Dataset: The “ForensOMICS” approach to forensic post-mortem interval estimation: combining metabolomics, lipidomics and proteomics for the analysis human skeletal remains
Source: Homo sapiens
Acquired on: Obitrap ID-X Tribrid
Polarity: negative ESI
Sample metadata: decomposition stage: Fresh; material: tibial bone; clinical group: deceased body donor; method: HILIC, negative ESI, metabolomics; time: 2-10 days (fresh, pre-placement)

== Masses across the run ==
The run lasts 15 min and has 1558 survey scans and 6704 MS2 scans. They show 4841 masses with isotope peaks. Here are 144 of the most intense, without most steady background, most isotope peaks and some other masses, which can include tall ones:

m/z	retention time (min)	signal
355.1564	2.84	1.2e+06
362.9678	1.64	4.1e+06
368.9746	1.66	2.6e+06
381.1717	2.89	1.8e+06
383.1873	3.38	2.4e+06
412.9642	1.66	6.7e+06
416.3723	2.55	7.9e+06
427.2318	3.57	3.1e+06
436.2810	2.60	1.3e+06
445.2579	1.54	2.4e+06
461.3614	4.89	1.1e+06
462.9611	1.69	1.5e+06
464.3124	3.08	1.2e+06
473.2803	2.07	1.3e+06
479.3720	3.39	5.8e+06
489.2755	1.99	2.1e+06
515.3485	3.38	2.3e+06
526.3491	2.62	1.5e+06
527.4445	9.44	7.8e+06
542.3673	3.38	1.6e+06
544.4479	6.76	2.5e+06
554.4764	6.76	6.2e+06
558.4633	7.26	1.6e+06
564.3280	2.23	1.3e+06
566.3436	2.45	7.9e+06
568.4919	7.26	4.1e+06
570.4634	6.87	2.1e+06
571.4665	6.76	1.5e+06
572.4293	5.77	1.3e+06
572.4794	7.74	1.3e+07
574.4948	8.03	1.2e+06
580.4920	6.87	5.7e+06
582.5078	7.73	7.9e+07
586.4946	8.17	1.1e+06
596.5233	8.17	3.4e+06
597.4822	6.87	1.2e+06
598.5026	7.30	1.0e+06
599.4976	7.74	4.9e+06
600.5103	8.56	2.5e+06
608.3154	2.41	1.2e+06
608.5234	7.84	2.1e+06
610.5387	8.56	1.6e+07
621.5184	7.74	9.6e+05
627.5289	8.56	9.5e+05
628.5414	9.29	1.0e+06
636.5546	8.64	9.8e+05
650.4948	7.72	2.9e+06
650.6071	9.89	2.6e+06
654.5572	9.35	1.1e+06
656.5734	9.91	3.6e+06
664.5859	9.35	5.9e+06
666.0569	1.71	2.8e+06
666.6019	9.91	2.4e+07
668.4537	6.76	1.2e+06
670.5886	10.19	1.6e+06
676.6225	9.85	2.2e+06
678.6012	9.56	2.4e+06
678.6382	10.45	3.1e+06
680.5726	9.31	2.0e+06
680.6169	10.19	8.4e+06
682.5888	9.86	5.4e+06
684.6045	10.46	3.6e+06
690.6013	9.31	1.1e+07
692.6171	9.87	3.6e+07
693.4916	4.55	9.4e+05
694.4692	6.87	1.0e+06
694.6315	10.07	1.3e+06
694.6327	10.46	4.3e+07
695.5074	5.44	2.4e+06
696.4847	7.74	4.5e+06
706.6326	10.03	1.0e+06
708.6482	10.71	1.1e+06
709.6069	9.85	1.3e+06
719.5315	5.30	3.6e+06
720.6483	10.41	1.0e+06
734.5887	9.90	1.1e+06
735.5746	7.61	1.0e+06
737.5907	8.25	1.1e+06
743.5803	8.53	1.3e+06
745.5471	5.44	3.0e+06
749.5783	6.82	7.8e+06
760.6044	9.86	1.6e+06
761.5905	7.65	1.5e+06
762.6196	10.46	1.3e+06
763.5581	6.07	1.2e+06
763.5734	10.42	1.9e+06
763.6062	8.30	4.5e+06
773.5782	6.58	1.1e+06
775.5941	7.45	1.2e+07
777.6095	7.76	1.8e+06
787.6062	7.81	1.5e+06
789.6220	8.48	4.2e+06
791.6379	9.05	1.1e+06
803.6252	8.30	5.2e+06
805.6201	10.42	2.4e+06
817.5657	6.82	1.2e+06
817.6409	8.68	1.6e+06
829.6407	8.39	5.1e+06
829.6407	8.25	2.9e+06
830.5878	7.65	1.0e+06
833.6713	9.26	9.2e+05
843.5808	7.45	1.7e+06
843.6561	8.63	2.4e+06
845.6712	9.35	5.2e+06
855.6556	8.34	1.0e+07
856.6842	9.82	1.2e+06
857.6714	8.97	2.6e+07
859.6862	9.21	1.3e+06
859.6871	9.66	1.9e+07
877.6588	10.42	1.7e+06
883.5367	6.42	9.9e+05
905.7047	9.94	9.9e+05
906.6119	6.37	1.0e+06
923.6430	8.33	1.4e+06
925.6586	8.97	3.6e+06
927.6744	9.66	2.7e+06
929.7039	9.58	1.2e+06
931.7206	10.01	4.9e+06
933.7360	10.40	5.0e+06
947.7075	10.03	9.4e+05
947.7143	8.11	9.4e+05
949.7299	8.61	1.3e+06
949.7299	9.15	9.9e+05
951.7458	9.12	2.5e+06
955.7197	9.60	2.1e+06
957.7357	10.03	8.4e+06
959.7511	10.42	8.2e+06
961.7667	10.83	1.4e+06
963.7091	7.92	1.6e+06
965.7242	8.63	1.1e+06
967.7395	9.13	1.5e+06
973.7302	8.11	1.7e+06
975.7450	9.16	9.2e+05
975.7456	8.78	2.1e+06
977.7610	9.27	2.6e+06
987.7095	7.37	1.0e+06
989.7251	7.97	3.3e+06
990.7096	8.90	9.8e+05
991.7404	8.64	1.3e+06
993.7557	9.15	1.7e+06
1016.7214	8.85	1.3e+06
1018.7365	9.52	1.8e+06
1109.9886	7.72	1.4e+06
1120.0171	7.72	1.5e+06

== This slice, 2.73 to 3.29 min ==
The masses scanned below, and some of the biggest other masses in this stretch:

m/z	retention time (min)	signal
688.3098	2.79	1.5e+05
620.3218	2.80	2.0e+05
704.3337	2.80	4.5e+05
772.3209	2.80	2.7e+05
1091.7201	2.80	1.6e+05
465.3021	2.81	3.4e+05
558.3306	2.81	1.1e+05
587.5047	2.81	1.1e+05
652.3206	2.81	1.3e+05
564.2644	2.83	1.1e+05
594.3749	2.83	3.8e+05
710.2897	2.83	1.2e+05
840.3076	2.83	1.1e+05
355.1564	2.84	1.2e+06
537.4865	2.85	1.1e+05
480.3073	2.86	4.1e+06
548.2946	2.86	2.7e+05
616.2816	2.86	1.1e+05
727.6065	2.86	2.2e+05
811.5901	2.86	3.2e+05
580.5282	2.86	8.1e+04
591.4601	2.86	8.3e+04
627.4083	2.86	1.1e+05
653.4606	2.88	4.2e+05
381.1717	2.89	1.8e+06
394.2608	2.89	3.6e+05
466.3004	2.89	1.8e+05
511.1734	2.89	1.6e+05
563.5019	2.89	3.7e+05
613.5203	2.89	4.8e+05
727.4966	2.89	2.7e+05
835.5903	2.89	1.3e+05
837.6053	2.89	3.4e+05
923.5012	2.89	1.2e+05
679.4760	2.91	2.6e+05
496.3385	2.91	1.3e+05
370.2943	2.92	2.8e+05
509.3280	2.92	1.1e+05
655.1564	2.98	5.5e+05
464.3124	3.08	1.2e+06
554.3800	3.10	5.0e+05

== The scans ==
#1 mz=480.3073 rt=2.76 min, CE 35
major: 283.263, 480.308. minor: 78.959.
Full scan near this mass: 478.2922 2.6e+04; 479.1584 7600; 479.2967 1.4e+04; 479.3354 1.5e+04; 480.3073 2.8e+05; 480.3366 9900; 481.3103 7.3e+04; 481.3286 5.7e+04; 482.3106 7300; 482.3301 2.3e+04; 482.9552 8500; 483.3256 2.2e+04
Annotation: Likely the lipid LPE 18:0 (C23H48NO7P, [M-H]-).

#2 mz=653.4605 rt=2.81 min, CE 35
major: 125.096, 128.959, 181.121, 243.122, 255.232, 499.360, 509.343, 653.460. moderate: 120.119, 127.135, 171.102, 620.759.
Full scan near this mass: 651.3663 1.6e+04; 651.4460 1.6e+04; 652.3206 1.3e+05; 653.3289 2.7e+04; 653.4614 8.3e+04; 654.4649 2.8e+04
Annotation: Ion formula probably C37H65O9-.

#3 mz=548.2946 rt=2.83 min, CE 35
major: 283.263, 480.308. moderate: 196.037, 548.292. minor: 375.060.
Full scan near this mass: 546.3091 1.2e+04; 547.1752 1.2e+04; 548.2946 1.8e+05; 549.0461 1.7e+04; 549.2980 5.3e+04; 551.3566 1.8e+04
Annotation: Comes out with scan 1, and the two masses fit one molecule, C23H48NO7P, as [M-H]- there and [M-H+HCOONa]- here. Tentatively the lipid LPE 18:0 (C23H48NO7P, [M-H+HCOONa]-). Another ion of the same compound would help confirm this.

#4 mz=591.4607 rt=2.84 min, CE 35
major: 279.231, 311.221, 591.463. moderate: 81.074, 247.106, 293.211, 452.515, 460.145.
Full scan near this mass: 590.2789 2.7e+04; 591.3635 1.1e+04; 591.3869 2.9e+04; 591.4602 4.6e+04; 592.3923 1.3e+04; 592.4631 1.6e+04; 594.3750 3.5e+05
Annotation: Assigned ions: 311.221 C18H31O4-, 279.231 C18H31O2-. Ion formula probably C36H63O6-.

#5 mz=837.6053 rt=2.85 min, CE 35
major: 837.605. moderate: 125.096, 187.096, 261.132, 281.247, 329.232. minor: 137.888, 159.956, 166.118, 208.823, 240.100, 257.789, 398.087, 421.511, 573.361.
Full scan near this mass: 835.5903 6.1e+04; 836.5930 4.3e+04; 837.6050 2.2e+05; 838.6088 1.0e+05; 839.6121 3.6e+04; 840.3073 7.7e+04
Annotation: C48H85O11-; most likely C48H86O11 as [M-H]-. No structure assigned.

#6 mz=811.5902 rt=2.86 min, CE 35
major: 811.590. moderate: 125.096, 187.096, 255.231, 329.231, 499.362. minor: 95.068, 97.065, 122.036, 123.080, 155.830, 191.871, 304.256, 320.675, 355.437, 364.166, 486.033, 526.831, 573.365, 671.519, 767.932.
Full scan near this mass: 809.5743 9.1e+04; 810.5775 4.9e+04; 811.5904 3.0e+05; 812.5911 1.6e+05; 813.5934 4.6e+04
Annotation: Fragments: 255.231 C16H31O2-, 125.096 C8H13O-. C46H83O11-; most likely C46H84O11 as [M-H]-. No structure assigned.

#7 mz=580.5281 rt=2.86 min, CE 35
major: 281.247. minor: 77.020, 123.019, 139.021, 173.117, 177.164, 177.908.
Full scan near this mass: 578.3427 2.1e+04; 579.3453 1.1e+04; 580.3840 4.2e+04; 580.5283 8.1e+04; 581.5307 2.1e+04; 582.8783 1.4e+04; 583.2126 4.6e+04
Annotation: Ion formula probably C36H70NO4-.

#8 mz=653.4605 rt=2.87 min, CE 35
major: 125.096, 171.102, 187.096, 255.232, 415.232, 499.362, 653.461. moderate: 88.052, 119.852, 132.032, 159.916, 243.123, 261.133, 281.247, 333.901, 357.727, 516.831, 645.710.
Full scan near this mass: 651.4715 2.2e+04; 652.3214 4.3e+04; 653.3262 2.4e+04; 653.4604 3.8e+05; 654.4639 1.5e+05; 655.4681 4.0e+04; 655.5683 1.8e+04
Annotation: Fragment formulas: 499.362 C28H51O7-, 125.096 C8H13O-. Ion formula probably C37H65O9-.

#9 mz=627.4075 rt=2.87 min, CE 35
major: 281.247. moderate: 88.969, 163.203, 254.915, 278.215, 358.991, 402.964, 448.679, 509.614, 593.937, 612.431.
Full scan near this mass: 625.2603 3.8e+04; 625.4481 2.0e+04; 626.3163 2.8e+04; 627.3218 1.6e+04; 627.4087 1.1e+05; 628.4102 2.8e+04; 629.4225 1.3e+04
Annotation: The ion is C34H59O10-. This scan alone may not settle the call. Much of the strong signal is not assigned to this ion.

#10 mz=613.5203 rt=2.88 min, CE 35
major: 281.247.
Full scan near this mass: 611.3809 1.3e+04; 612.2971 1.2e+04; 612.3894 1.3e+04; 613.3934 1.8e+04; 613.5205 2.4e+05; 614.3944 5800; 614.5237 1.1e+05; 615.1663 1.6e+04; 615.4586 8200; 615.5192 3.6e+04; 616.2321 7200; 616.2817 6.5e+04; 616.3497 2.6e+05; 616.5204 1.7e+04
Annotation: Ion formula probably C40H69O4-. This scan alone may not settle the call.

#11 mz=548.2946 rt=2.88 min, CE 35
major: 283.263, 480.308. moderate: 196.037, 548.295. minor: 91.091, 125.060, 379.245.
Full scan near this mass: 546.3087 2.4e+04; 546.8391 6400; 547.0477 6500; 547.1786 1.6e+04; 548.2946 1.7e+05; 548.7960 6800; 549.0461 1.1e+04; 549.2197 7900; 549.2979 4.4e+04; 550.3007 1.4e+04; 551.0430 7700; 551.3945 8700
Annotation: Elutes with scan 1, and the two masses fit one molecule, C23H48NO7P, as [M-H]- there and [M-H+HCOONa]- here. Tentatively the lipid LPE 18:0 (C23H48NO7P, [M-H+HCOONa]-). Another ion of the same compound would help confirm this.

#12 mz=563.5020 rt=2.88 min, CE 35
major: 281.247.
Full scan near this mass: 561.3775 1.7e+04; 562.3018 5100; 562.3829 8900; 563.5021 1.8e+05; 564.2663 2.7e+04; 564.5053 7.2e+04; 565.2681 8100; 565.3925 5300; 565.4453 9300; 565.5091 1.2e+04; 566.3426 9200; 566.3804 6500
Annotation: The ion is C36H67O4-. This scan alone may not settle the call.

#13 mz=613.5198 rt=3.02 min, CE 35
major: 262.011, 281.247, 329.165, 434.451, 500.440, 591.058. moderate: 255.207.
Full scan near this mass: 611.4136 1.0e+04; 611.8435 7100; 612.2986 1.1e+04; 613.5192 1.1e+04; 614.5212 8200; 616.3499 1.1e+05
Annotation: C40H69O4-; most likely C40H70O4 as [M-H]-. No structure assigned. This scan alone may not settle the call.
Chance of each structure for C40H70O4 [M-H]-:
9-[(Z)-octadec-9-enoyl]oxydocosa-10,13,16-trienoic acid, CCCCCC=CCC=CCC=CC(CCCCCCCC(=O)O)OC(=O)CCCCCCCC=CCCCCCCCC 27%
4-octadec-9-enoyloxybut-2-ynyl octadec-9-enoate, CCCCCCCCC=CCCCCCCCC(=O)OCC#CCOC(=O)CCCCCCCC=CCCCCCCCC 5%
CCCCCC=CCC=CCC=CCC=CCCCCCC(=O)OC(CCCCCCCCC)CCCCCCCC(=O)O 4%
not listed 64%

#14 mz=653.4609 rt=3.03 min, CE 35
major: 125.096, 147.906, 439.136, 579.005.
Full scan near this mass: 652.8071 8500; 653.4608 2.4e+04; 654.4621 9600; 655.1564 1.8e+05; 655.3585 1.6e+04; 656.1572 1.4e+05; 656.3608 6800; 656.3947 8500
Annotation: The ion is C37H65O9-. This scan alone may not settle the call. Much of the strong signal is not assigned to this ion.

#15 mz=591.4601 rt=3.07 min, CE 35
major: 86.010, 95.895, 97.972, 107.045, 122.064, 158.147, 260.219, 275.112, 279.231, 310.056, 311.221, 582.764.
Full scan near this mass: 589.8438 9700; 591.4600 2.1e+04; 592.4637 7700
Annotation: Ion formula probably C36H63O6-. This scan alone may not settle the call. Much of the strong signal is not assigned to this ion.

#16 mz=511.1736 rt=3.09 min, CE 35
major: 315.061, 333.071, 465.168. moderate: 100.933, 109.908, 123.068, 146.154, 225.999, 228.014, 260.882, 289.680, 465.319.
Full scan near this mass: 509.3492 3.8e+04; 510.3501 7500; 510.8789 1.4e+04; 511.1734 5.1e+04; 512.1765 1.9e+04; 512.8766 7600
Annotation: Losses from the precursor: CH2O2 to 465.168. Ranked ion formulas (unconfirmed): C23H31N2O9S- 0.21.

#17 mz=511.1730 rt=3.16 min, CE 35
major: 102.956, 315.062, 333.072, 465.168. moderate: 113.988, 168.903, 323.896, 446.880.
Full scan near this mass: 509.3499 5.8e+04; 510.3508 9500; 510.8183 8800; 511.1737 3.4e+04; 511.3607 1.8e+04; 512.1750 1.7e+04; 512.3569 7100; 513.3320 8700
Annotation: Losses from the precursor: CH2O2 to 465.168. Ranked ion formulas (unconfirmed): C27H31N2O4S2- 0.18.

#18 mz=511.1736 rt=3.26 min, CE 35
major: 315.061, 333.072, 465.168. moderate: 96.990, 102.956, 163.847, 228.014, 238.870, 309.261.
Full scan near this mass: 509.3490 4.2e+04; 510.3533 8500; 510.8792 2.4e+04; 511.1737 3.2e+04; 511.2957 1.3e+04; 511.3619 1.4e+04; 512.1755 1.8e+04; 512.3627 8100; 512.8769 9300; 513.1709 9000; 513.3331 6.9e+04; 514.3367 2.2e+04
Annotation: Losses from the precursor: CH2O2 to 465.168. Ranked ion formulas (unconfirmed): C27H31N2O4S2- 0.19. The spectrum may be mixed.

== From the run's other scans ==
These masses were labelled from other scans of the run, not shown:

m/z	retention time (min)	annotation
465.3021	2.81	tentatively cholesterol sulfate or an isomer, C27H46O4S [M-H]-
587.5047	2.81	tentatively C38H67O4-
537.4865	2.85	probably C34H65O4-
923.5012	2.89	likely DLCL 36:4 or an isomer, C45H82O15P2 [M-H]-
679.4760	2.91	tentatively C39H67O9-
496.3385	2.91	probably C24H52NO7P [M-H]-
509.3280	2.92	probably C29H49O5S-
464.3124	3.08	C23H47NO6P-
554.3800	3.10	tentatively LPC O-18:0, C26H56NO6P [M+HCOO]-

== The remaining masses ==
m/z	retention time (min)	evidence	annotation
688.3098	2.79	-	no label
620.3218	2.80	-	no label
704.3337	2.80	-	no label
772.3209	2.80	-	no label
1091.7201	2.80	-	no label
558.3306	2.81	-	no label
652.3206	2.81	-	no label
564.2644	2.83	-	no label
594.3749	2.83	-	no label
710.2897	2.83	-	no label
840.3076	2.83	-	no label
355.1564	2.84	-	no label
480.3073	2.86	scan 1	likely LPE 18:0, C23H48NO7P [M-H]-
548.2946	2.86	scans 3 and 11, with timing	probably [M-H+HCOONa]- of the molecule that gives 480.3073 (likely LPE 18:0)
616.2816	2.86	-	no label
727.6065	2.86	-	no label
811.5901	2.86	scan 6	probably C46H84O11 [M-H]-
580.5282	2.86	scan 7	tentatively C36H70NO4-
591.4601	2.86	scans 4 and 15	tentatively C36H63O6-
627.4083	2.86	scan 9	probably C34H59O10- (the spectrum may be mixed)
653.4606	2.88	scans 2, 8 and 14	tentatively C37H65O9-
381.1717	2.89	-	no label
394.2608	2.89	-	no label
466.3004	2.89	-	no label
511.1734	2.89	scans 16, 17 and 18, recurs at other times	no label (perhaps background, or a peak's tail)
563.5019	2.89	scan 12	probably C36H67O4-
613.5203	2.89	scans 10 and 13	probably C40H70O4 [M-H]-
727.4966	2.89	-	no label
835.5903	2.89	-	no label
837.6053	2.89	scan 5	probably C48H86O11 [M-H]-
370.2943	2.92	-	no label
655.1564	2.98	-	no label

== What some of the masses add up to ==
- At 2.86 min, 2 masses probably come from one molecule, likely LPE 18:0 (C23H48NO7P): 480.3073 [M-H]- and 548.2946 [M-H+HCOONa]-.